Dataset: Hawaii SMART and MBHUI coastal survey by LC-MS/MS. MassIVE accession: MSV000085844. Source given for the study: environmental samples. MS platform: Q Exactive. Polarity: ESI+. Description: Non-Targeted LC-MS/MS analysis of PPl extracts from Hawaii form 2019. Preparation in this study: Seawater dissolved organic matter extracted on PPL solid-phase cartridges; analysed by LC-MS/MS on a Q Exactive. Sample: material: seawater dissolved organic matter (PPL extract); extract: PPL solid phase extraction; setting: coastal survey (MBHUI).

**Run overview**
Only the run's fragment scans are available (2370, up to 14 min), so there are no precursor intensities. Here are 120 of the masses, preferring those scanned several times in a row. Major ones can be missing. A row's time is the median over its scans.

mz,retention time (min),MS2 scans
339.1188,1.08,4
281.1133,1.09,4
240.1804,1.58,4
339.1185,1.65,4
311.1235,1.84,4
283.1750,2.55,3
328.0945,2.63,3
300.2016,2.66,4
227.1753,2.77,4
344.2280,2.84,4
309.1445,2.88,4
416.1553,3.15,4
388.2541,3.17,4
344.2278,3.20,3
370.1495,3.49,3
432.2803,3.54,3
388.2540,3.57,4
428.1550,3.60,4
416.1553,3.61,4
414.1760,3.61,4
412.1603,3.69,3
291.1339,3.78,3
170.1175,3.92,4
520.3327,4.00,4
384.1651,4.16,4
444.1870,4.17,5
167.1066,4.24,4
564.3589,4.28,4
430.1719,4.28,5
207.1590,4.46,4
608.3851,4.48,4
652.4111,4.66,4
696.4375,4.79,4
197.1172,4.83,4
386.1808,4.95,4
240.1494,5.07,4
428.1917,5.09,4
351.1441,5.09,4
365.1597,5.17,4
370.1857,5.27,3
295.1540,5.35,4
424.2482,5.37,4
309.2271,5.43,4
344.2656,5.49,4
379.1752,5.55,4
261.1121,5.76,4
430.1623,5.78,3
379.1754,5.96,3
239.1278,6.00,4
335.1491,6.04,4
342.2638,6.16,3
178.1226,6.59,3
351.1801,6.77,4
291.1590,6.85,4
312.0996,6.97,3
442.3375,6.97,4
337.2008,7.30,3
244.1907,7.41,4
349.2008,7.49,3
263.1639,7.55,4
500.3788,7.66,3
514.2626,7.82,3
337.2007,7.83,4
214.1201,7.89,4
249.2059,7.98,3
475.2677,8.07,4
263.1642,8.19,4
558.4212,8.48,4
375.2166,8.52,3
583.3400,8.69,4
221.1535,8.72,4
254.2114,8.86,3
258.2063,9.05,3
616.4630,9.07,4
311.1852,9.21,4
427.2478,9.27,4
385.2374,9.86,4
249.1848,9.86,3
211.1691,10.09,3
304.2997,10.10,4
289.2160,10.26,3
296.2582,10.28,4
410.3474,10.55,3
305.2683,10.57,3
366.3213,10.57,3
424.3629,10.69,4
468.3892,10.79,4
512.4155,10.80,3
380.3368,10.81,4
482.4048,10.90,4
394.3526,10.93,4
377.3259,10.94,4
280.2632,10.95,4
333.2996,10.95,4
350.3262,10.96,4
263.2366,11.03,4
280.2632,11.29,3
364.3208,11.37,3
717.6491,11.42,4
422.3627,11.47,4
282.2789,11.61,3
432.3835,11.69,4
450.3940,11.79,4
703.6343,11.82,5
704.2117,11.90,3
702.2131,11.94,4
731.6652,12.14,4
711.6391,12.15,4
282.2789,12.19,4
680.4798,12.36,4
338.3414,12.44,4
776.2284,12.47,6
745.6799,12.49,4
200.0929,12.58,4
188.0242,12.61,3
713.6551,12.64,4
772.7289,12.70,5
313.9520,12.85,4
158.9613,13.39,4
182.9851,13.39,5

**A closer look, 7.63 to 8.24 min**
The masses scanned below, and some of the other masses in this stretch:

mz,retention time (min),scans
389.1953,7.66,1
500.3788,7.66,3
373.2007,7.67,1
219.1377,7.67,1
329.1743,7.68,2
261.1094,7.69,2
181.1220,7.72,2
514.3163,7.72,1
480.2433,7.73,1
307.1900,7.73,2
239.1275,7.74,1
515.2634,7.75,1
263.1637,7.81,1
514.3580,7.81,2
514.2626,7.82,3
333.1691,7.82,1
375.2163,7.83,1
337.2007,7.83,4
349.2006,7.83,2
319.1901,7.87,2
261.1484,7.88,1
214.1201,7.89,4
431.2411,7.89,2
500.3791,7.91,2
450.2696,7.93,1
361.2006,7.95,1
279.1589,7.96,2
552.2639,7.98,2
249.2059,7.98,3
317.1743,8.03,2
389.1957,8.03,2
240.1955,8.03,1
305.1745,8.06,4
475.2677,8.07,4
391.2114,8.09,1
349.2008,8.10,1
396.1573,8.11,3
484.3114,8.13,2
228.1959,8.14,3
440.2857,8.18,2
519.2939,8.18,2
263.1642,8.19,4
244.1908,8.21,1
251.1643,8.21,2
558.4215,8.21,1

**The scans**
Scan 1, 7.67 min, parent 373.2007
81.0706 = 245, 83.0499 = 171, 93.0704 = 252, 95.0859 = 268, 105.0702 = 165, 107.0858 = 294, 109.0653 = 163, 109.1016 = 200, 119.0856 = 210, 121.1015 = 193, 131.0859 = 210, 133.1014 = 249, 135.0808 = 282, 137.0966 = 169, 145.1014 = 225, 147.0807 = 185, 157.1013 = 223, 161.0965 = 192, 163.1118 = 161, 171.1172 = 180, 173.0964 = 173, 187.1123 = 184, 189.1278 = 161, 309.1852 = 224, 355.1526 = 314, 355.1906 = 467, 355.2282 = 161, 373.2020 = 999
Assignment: Composition C22H29O5+; not identified further. Estimated probability 1.00.
Peak formulas, by exact mass:
81.0706 C6H9+
83.0499 C5H7O+
93.0704 C7H9+
95.0859 C7H11+
105.0702 C8H9+
107.0858 C8H11+
109.0653 C7H9O+
109.1016 C8H13+
119.0856 C9H11+
131.0859 C10H11+
135.0808 C9H11O+
137.0966 C9H13O+
147.0807 C10H11O+
157.1013 C12H13+
161.0965 C11H13O+
163.1118 C11H15O+
171.1172 C13H15+
173.0964 C12H13O+
187.1123 C13H15O+ (C9H14O4 lost)
189.1278 C13H17O+ (C9H12O4 lost)
309.1852 C21H25O2+ (CH2O2 + H2O lost)
355.1906 C22H27O4+ (H2O lost)
373.2020 C22H29O5+ precursor
Candidates for C22H28O5 [M+H]+, with the chance of each:
meprednisone, CC1CC2C3CCC4=CC(=O)C=CC4(C)C3C(=O)CC2(C)C1(O)C(=O)CO 0.11
CC1CC2(C)C(CC3OC34C(C)C3(C(C)C)OC3C3OC324)C2=C1C(=O)OC2 0.03
not listed 0.86

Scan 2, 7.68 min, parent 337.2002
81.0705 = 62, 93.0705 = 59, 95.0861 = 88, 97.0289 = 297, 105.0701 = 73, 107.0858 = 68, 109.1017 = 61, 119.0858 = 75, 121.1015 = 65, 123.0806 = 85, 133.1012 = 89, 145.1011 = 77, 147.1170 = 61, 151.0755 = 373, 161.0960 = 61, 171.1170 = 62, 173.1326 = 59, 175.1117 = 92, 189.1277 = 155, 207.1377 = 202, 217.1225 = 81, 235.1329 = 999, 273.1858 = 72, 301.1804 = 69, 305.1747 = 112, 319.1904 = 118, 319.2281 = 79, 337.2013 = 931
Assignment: Composition C19H29O5+; not identified further. Estimated probability 1.00.
Peak formulas, by exact mass:
81.0705 C6H9+
93.0705 C7H9+
95.0861 C7H11+
97.0289 C5H5O2+
105.0701 C8H9+
107.0858 C8H11+
109.1017 C8H13+
119.0858 C9H11+
123.0806 C8H11O+
147.1170 C11H15+ (C8H14O5 lost)
151.0755 C9H11O2+ (C10H18O3 lost)
161.0960 C11H13O+ (C8H16O4 lost)
171.1170 C13H15+ (C6H14O5 lost)
173.1326 C13H17+ (C6H12O5 lost)
175.1117 C12H15O+ (C7H14O4 lost)
189.1277 C13H17O+ (C6H12O4 lost)
207.1377 C13H19O2+ (C6H10O3 lost)
217.1225 C14H17O2+ (C5H12O3 lost)
235.1329 C14H19O3+ (C5H10O2 lost)
273.1858 C18H25O2+ (CH2O2 + H2O lost)
301.1804 C19H25O3+ (2 H2O lost)
305.1747 C18H25O4+ (CH4O lost)
319.1904 C19H27O4+ (H2O lost)
337.2013 C19H29O5+ precursor

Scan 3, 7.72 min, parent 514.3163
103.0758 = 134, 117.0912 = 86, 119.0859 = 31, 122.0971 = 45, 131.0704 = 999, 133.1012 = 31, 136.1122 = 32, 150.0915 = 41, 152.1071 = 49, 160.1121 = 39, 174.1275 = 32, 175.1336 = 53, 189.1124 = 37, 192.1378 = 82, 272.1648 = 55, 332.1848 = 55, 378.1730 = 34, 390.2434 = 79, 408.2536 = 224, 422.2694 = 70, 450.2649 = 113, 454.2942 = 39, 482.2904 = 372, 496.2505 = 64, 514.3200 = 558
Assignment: Best ion formula, uncertain: C30H44NO6+. Estimated probability 0.86.
Peak formulas, by exact mass:
103.0758 C5H11O2+
117.0912 C6H13O2+
122.0971 C8H12N+
131.0704 C6H11O3+
150.0915 C9H12NO+
152.1071 C9H14NO+
175.1336 C9H19O3+
192.1378 C12H18NO+
272.1648 C17H22NO2+
408.2536 C26H34NO3+ (C4H10O3 lost)
422.2694 C27H36NO3+ (C3H8O3 lost)
450.2649 C28H36NO4+
482.2904 C29H40NO5+ (CH4O lost)
514.3200 C30H44NO6+ precursor

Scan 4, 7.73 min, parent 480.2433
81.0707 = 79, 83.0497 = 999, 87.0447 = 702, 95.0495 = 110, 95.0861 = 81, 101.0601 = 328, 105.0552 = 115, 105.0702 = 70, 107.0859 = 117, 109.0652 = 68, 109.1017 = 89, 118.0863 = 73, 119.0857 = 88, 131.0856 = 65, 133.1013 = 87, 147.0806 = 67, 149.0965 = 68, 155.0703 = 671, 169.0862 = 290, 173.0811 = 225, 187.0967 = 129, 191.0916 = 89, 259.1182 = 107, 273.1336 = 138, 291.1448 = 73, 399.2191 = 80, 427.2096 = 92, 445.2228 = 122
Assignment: Ion C21H38NO11+, likely [M+NH4]+ of C21H34O11; structure open. Estimated probability 0.96. Likely class: Carboxylic acids and derivatives.
Peak formulas, by exact mass:
81.0707 C6H9+
83.0497 C5H7O+
87.0447 C4H7O2+
95.0495 C6H7O+
95.0861 C7H11+
101.0601 C5H9O2+
105.0552 C4H9O3+
105.0702 C8H9+
107.0859 C8H11+
109.0652 C7H9O+
109.1017 C8H13+
119.0857 C9H11+
131.0856 C10H11+
147.0806 C10H11O+
149.0965 C10H13O+
155.0703 C8H11O3+
169.0862 C9H13O3+
173.0811 C8H13O4+
187.0967 C9H15O4+
191.0916 C8H15O5+
259.1182 C12H19O6+
273.1336 C13H21O6+
291.1448 C13H23O7+ (C8H15NO4 lost)

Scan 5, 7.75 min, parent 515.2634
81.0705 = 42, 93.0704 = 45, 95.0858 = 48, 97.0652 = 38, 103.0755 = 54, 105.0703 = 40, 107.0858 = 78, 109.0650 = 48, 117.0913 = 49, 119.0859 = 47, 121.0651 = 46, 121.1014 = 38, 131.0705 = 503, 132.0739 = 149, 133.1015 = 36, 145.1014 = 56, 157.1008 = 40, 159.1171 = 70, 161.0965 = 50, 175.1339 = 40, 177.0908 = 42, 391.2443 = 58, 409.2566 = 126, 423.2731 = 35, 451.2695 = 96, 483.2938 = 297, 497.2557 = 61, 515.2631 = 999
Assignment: Best ion formula, uncertain: C29H39O8+. Estimated probability 0.60.
Peak formulas, by exact mass:
81.0705 C6H9+
93.0704 C7H9+
95.0858 C7H11+
97.0652 C6H9O+
103.0755 C5H11O2+
105.0703 C8H9+
107.0858 C8H11+
109.0650 C7H9O+
117.0913 C6H13O2+
119.0859 C9H11+
121.0651 C8H9O+
131.0705 C6H11O3+
157.1008 C12H13+
159.1171 C12H15+
161.0965 C11H13O+
175.1339 C9H19O3+
177.0908 C11H13O2+
497.2557 C29H37O7+ (H2O lost)
515.2631 C29H39O8+ precursor

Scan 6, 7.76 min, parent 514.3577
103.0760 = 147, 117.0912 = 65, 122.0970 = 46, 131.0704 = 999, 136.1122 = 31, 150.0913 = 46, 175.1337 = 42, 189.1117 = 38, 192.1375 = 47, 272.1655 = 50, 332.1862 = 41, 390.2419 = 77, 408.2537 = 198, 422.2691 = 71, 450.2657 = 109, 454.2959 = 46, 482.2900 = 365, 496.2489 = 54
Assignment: Best ion formula, uncertain: C24H52NO10+. Estimated probability 0.65.
Peak formulas, by exact mass:
103.0760 C5H11O2+
117.0912 C6H13O2+
131.0704 C6H11O3+
150.0913 C9H12NO+
175.1337 C9H19O3+
272.1655 C17H22NO2+

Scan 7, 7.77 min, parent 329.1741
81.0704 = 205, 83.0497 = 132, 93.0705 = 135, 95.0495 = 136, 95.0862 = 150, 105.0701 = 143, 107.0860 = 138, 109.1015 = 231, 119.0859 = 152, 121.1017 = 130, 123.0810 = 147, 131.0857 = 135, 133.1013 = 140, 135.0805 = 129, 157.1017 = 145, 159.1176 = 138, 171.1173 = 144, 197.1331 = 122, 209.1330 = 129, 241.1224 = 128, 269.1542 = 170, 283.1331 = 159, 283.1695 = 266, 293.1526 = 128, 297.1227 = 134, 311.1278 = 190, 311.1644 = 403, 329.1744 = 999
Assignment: Composition C20H25O4+; not identified further. Estimated probability 0.99.
Peak formulas, by exact mass:
81.0704 C6H9+
83.0497 C5H7O+
93.0705 C7H9+
95.0495 C6H7O+
95.0862 C7H11+
105.0701 C8H9+
107.0860 C8H11+
109.1015 C8H13+
119.0859 C9H11+
123.0810 C8H11O+
131.0857 C10H11+ (C10H14O4 lost)
135.0805 C9H11O+ (C11H14O3 lost)
157.1017 C12H13+ (C8H12O4 lost)
159.1176 C12H15+ (C8H10O4 lost)
171.1173 C13H15+ (C7H10O4 lost)
197.1331 C15H17+ (C5H8O4 lost)
209.1330 C16H17+ (C4H8O4 lost)
241.1224 C16H17O2+ (C4H8O2 lost)
269.1542 C18H21O2+ (C2H4O2 lost)
283.1331 C18H19O3+ (C2H6O lost)
283.1695 C19H23O2+ (CH2O2 lost)
311.1644 C20H23O3+ (H2O lost)
329.1744 C20H25O4+ precursor

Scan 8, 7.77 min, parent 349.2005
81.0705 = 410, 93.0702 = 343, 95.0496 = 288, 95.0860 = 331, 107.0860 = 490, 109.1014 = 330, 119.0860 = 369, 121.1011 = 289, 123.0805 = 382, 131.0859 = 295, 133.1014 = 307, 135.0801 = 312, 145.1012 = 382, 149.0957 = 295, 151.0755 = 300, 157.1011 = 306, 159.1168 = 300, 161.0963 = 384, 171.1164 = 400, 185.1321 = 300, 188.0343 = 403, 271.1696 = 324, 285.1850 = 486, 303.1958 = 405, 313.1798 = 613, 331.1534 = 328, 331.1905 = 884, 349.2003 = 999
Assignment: Ion C20H29O5+, likely [M+H]+ of C20H28O5; structure open. Estimated probability 0.88.
Peak formulas, by exact mass:
81.0705 C6H9+
93.0702 C7H9+
95.0496 C6H7O+
95.0860 C7H11+
107.0860 C8H11+
109.1014 C8H13+
119.0860 C9H11+
123.0805 C8H11O+
131.0859 C10H11+
135.0801 C9H11O+
149.0957 C10H13O+
151.0755 C9H11O2+ (C11H18O3 lost)
157.1011 C12H13+ (C8H16O5 lost)
159.1168 C12H15+ (C8H14O5 lost)
161.0963 C11H13O+ (C9H16O4 lost)
171.1164 C13H15+ (C7H14O5 lost)
185.1321 C14H17+ (C6H12O5 lost)
271.1696 C18H23O2+ (C2H6O3 lost)
285.1850 C19H25O2+ (CH2O2 + H2O lost)
303.1958 C19H27O3+ (CH2O2 lost)
313.1798 C20H25O3+ (2 H2O lost)
331.1905 C20H27O4+ (H2O lost)
349.2003 C20H29O5+ precursor

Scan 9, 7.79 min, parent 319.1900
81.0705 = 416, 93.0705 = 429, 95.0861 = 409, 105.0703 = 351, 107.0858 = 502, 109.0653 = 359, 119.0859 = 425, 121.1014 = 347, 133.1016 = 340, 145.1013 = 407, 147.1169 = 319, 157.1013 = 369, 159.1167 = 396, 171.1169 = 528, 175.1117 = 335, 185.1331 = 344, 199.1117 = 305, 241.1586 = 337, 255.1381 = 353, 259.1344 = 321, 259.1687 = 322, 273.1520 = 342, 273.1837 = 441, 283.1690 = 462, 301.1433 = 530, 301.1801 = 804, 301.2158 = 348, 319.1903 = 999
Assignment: Composition C19H27O4+; not identified further. Estimated probability 1.00.
Peak formulas, by exact mass:
81.0705 C6H9+
93.0705 C7H9+
95.0861 C7H11+
105.0703 C8H9+
107.0858 C8H11+
109.0653 C7H9O+
119.0859 C9H11+
147.1169 C11H15+ (C8H12O4 lost)
157.1013 C12H13+ (C7H14O4 lost)
159.1167 C12H15+ (C7H12O4 lost)
171.1169 C13H15+ (C6H12O4 lost)
175.1117 C12H15O+ (C7H12O3 lost)
185.1331 C14H17+ (C5H10O4 lost)
199.1117 C14H15O+ (C5H12O3 lost)
241.1586 C17H21O+ (C2H6O3 lost)
255.1381 C17H19O2+
283.1690 C19H23O2+ (2 H2O lost)
301.1801 C19H25O3+ (H2O lost)
319.1903 C19H27O4+ precursor

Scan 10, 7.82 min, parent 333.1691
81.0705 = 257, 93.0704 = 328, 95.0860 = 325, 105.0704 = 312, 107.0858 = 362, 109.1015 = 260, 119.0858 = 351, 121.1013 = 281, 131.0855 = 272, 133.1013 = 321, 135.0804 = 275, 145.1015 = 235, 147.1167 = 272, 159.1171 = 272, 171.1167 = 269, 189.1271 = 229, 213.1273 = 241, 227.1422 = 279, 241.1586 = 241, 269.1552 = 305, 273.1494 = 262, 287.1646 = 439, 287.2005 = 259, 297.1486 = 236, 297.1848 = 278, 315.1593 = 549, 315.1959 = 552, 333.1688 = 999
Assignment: Composition C19H25O5+; not identified further. Estimated probability 1.00.
Peak formulas, by exact mass:
81.0705 C6H9+
93.0704 C7H9+
95.0860 C7H11+
105.0704 C8H9+
107.0858 C8H11+
109.1015 C8H13+
119.0858 C9H11+
131.0855 C10H11+
135.0804 C9H11O+ (C10H14O4 lost)
147.1167 C11H15+ (C8H10O5 lost)
159.1171 C12H15+ (C7H10O5 lost)
171.1167 C13H15+ (C6H10O5 lost)
189.1271 C13H17O+ (C6H8O4 lost)
213.1273 C15H17O+ (C4H8O4 lost)
241.1586 C17H21O+ (C2H4O4 lost)
273.1494 C17H21O3+ (C2H4O2 lost)
287.1646 C18H23O3+ (CH2O2 lost)
297.1486 C19H21O3+ (2 H2O lost)
315.1593 C19H23O4+ (H2O lost)
333.1688 C19H25O5+ precursor

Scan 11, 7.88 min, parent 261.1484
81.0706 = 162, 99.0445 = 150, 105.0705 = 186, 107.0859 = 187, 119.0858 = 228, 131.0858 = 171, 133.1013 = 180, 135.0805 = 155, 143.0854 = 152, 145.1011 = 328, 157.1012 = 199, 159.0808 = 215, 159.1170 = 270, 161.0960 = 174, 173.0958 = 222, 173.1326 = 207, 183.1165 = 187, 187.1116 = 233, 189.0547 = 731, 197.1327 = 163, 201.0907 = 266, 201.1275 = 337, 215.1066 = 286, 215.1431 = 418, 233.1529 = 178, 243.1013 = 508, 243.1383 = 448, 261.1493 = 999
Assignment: Composition C16H21O3+; not identified further. Estimated probability 1.00.
Peak formulas, by exact mass:
81.0706 C6H9+ (C10H12O3 lost)
99.0445 C5H7O2+ (C11H14O lost)
105.0705 C8H9+ (C8H12O3 lost)
107.0859 C8H11+ (C8H10O3 lost)
119.0858 C9H11+ (C7H10O3 lost)
131.0858 C10H11+ (C6H10O3 lost)
135.0805 C9H11O+ (C7H10O2 lost)
143.0854 C11H11+ (C5H10O3 lost)
157.1012 C12H13+ (C4H8O3 lost)
159.0808 C11H11O+ (C5H10O2 lost)
159.1170 C12H15+ (C4H6O3 lost)
161.0960 C11H13O+ (C5H8O2 lost)
173.0958 C12H13O+ (C4H8O2 lost)
173.1326 C13H17+ (C3H4O3 lost)
183.1165 C14H15+ (C2H6O3 lost)
187.1116 C13H15O+ (C3H6O2 lost)
189.0547 C11H9O3+ (C5H12 lost)
197.1327 C15H17+ (CH2O2 + H2O lost)
201.0907 C13H13O2+ (C3H8O lost)
201.1275 C14H17O+ (C2H4O2 lost)
215.1066 C14H15O2+ (C2H6O lost)
215.1431 C15H19O+ (CH2O2 lost)
243.1383 C16H19O2+ (H2O lost)
261.1493 C16H21O3+ precursor

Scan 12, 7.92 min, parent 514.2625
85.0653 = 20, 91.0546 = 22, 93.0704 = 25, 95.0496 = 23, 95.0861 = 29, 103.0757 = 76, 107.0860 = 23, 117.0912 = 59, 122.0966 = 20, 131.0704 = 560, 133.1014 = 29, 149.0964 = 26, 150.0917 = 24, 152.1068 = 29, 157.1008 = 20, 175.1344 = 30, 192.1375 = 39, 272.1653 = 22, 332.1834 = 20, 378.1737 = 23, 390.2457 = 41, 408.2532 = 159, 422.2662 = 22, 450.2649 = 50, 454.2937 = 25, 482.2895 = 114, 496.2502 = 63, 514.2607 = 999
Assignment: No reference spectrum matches. Ranked ion formulas (unconfirmed): C29H40NO5S+, score 0.29. Small ions: 152.1068 C9H14NO+, 131.0704 C6H11O3+, 117.0912 C6H13O2+, 103.0757 C5H11O2+, 95.0861 C7H11+.

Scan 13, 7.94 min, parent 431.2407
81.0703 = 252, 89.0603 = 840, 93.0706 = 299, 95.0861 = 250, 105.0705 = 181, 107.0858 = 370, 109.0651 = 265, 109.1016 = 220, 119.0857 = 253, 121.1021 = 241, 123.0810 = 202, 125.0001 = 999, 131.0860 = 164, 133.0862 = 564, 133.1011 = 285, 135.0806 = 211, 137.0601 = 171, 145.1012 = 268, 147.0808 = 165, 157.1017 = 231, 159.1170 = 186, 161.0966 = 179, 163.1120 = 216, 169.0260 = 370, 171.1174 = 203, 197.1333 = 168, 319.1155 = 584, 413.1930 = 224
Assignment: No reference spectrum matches. Ranked ion formulas (unconfirmed): C18H40O9P+, score 0.18. Small ions: 171.1174 C13H15+, 163.1120 C11H15O+, 159.1170 C12H15+, 157.1017 C12H13+, 137.0601 C8H9O2+, 135.0806 C9H11O+, 131.0860 C10H11+, 123.0810 C8H11O+, 119.0857 C9H11+, 109.1016 C8H13+, 109.0651 C7H9O+, 107.0858 C8H11+, 105.0705 C8H9+, 95.0861 C7H11+, 89.0603 C4H9O2+, 81.0703 C6H9+.

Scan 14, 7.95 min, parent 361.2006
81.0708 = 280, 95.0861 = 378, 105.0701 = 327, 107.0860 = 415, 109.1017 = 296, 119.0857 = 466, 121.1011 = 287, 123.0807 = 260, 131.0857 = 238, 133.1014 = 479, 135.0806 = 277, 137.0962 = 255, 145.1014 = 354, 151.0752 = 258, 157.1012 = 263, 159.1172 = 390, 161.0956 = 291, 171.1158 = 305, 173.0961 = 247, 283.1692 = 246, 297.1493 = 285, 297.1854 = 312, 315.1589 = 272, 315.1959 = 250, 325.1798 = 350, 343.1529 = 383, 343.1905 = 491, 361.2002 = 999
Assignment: Composition C21H29O5+; not identified further. Estimated probability 1.00.
Peak formulas, by exact mass:
81.0708 C6H9+
95.0861 C7H11+
105.0701 C8H9+
107.0860 C8H11+
109.1017 C8H13+
119.0857 C9H11+
123.0807 C8H11O+
131.0857 C10H11+
135.0806 C9H11O+
137.0962 C9H13O+
151.0752 C9H11O2+
157.1012 C12H13+
159.1172 C12H15+
161.0956 C11H13O+
173.0961 C12H13O+ (C9H16O4 lost)
283.1692 C19H23O2+ (C2H6O3 lost)
297.1493 C19H21O3+
297.1854 C20H25O2+ (CH2O2 + H2O lost)
315.1589 C19H23O4+ (C2H6O lost)
315.1959 C20H27O3+ (CH2O2 lost)
325.1798 C21H25O3+ (2 H2O lost)
343.1905 C21H27O4+ (H2O lost)
361.2002 C21H29O5+ precursor

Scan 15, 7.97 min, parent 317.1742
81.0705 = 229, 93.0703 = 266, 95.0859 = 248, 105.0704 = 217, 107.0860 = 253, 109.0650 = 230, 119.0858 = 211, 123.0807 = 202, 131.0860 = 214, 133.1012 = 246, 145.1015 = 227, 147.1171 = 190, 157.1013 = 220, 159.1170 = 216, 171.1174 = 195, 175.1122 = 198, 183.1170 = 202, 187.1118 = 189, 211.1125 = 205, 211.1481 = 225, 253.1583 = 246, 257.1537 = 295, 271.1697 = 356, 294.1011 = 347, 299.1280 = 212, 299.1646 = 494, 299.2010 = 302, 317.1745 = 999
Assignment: Composition C19H25O4+; not identified further. Estimated probability 1.00.
Peak formulas, by exact mass:
81.0705 C6H9+
93.0703 C7H9+
95.0859 C7H11+
105.0704 C8H9+
107.0860 C8H11+
109.0650 C7H9O+
119.0858 C9H11+ (C10H14O4 lost)
123.0807 C8H11O+ (C11H14O3 lost)
131.0860 C10H11+ (C9H14O4 lost)
147.1171 C11H15+ (C8H10O4 lost)
157.1013 C12H13+ (C7H12O4 lost)
159.1170 C12H15+ (C7H10O4 lost)
171.1174 C13H15+ (C6H10O4 lost)
175.1122 C12H15O+ (C7H10O3 lost)
183.1170 C14H15+ (C5H10O4 lost)
187.1118 C13H15O+ (C6H10O3 lost)
211.1125 C15H15O+ (C4H10O3 lost)
211.1481 C16H19+ (C3H6O4 lost)
253.1583 C18H21O+ (CH2O2 + H2O lost)
257.1537 C17H21O2+ (C2H4O2 lost)
271.1697 C18H23O2+ (CH2O2 lost)
299.1646 C19H23O3+ (H2O lost)
317.1745 C19H25O4+ precursor

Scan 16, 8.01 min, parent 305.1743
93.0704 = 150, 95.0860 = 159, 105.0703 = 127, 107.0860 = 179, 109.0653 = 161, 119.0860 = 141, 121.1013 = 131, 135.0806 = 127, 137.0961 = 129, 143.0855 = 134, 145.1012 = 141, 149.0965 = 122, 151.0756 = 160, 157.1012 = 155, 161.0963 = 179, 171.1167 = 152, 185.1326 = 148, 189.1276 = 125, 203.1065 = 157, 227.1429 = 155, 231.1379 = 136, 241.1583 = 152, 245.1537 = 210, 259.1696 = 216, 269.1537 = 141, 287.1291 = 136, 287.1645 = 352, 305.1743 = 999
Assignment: Level 3: related to the [M+H]+ ion of parthenolide, C=C1C(=O)OC2C1CCC(C)=CCCC1(C)OC21, with +C3H4O (+56.0262 Da). That gives C18H24O4 ([M+H]+). Treat the relationship as a lead only.
Peak formulas, by exact mass:
93.0704 C7H9+
95.0860 C7H11+
105.0703 C8H9+
107.0860 C8H11+ (C10H14O4 lost)
109.0653 C7H9O+ (C11H16O3 lost)
119.0860 C9H11+ (C9H14O4 lost)
135.0806 C9H11O+ (C9H14O3 lost)
137.0961 C9H13O+ (C9H12O3 lost)
143.0855 C11H11+ (C7H14O4 lost)
149.0965 C10H13O+ (C8H12O3 lost)
151.0756 C9H11O2+ (C9H14O2 lost)
157.1012 C12H13+ (C6H12O4 lost)
161.0963 C11H13O+ (C7H12O3 lost)
171.1167 C13H15+ (C5H10O4 lost)
185.1326 C14H17+ (C4H8O4 lost)
189.1276 C13H17O+ (C5H8O3 lost)
203.1065 C13H15O2+ (C5H10O2 lost)
227.1429 C16H19O+ (C2H6O3 lost)
231.1379 C15H19O2+ (C3H6O2 lost)
241.1583 C17H21O+ (CH2O2 + H2O lost)
245.1537 C16H21O2+ (C2H4O2 lost)
259.1696 C17H23O2+ (CH2O2 lost)
269.1537 C18H21O2+ (2 H2O lost)
287.1645 C18H23O3+ (H2O lost)
305.1743 C18H25O4+ precursor

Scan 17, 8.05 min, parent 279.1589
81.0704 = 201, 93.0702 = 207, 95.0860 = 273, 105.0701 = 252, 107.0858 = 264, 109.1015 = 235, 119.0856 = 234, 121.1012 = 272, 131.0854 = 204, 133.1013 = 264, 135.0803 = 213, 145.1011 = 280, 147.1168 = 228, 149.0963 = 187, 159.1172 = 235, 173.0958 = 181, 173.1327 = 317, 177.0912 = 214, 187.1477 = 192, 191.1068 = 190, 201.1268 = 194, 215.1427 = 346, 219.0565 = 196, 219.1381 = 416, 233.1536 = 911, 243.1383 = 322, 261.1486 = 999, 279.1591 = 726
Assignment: Ion C16H23O4+, likely [M+H]+ of C16H22O4; structure open. Estimated probability 0.90.
Peak formulas, by exact mass:
81.0704 C6H9+ (C10H14O4 lost)
93.0702 C7H9+ (C9H14O4 lost)
95.0860 C7H11+ (C9H12O4 lost)
105.0701 C8H9+ (C8H14O4 lost)
107.0858 C8H11+ (C8H12O4 lost)
109.1015 C8H13+ (C8H10O4 lost)
119.0856 C9H11+ (C7H12O4 lost)
131.0854 C10H11+ (C6H12O4 lost)
135.0803 C9H11O+ (C7H12O3 lost)
147.1168 C11H15+ (C5H8O4 lost)
149.0963 C10H13O+ (C6H10O3 lost)
159.1172 C12H15+ (C4H8O4 lost)
173.0958 C12H13O+ (C4H10O3 lost)
173.1327 C13H17+ (C3H6O4 lost)
177.0912 C11H13O2+ (C5H10O2 lost)
187.1477 C14H19+ (C2H4O4 lost)
191.1068 C12H15O2+ (C4H8O2 lost)
201.1268 C14H17O+ (C2H6O3 lost)
215.1427 C15H19O+ (CH2O2 + H2O lost)
219.1381 C14H19O2+ (C2H4O2 lost)
233.1536 C15H21O2+ (CH2O2 lost)
243.1383 C16H19O2+ (2 H2O lost)
261.1486 C16H21O3+ (H2O lost)
279.1591 C16H23O4+ precursor

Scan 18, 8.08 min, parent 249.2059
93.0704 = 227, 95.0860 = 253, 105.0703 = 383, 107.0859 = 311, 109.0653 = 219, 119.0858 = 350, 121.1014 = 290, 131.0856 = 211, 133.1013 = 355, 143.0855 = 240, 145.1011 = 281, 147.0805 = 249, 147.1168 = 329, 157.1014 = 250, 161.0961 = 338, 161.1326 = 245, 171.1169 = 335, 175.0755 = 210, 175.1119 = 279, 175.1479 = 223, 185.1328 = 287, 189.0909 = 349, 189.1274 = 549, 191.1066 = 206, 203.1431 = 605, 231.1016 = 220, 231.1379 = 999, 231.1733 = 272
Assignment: Best ion formula, uncertain: C13H29O4+. A better scan would help confirm this.

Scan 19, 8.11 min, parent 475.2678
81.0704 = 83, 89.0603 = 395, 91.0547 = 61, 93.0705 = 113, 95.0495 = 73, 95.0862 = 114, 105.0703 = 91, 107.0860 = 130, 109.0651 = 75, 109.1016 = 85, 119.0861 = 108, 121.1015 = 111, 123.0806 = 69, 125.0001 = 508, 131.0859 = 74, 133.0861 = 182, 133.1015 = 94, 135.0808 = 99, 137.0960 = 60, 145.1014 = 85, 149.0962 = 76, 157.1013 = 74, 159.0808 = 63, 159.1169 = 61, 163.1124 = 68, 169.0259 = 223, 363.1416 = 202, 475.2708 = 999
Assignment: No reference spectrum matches. No formula scored well. Small ions: 163.1124 C11H15O+, 159.1169 C12H15+, 157.1013 C12H13+, 149.0962 C10H13O+, 137.0960 C9H13O+, 135.0808 C9H11O+, 131.0859 C10H11+, 123.0806 C8H11O+, 119.0861 C9H11+, 109.1016 C8H13+, 109.0651 C7H9O+, 107.0860 C8H11+, 105.0703 C8H9+, 95.0862 C7H11+, 95.0495 C6H7O+, 93.0705 C7H9+, 91.0547 C7H7+, 89.0603 C4H9O2+, 81.0704 C6H9+.

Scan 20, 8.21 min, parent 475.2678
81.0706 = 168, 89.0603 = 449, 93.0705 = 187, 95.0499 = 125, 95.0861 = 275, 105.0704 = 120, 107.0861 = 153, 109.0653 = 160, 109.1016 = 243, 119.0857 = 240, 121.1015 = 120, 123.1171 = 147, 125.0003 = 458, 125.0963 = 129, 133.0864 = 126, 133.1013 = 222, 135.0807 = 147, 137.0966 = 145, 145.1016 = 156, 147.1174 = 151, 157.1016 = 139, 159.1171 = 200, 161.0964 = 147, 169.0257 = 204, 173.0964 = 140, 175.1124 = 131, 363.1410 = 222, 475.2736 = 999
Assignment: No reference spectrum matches. No formula scored well. Small ions: 159.1171 C12H15+, 157.1016 C12H13+, 147.1174 C11H15+, 137.0966 C9H13O+, 135.0807 C9H11O+, 125.0963 C8H13O+, 123.1171 C9H15+, 119.0857 C9H11+, 109.1016 C8H13+, 109.0653 C7H9O+, 107.0861 C8H11+, 105.0704 C8H9+, 95.0861 C7H11+, 95.0499 C6H7O+, 93.0705 C7H9+, 89.0603 C4H9O2+, 81.0706 C6H9+.

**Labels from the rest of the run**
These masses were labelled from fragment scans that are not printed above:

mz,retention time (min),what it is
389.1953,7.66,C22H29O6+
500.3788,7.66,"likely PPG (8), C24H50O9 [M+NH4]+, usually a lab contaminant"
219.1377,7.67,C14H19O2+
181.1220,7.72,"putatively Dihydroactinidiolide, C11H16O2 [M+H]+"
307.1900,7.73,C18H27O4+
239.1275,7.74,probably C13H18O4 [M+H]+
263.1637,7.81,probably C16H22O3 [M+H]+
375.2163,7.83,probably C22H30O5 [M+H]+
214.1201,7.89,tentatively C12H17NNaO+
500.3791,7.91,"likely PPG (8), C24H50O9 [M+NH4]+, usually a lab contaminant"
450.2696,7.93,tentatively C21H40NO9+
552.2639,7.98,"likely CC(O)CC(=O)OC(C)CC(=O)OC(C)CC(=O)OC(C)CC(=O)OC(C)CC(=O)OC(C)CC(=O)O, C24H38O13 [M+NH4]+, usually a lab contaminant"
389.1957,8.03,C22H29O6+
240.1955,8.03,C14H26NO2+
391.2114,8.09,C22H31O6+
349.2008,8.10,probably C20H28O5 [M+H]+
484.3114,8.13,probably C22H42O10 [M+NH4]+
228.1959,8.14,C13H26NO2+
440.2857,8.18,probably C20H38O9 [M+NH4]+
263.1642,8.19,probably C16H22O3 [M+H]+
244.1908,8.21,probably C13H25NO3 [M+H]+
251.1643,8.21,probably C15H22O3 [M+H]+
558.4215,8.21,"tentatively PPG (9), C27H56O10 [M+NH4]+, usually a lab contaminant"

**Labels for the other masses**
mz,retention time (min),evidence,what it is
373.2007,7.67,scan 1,C22H29O5+
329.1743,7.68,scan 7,C20H25O4+
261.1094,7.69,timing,probably [M+Na]+ of the molecule that gives 239.1275 (C13H18O4)
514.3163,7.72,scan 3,tentatively C30H44NO6+
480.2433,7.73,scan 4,probably C21H34O11 [M+NH4]+
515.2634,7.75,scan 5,tentatively C29H39O8+
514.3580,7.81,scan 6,tentatively C24H52NO10+
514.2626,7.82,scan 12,unknown
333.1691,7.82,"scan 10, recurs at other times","C19H25O5+ (perhaps background, or a peak's tail)"
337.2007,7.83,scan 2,C19H29O5+
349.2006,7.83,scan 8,probably C20H28O5 [M+H]+
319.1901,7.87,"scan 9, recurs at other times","C19H27O4+ (perhaps background, or a peak's tail)"
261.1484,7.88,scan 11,C16H21O3+
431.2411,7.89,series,"probably an ethoxylated polymer, in a series with steps of C2H4O"
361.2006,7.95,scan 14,C21H29O5+
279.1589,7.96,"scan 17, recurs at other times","probably C16H22O4 [M+H]+ (perhaps background, or a peak's tail)"
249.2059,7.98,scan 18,tentatively C13H29O4+
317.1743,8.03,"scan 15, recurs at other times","C19H25O4+ (perhaps background, or a peak's tail)"
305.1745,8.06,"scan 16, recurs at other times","probably C18H24O4 [M+H]+ (perhaps background, or a peak's tail)"
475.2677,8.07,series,"probably an ethoxylated polymer, in a series with steps of C2H4O"
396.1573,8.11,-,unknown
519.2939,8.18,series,"probably an ethoxylated polymer, in a series with steps of C2H4O"

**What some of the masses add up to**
- At 7.74 min, 2 masses probably come from one molecule, C13H18O4: 239.1275 [M+H]+ and 261.1094 [M+Na]+.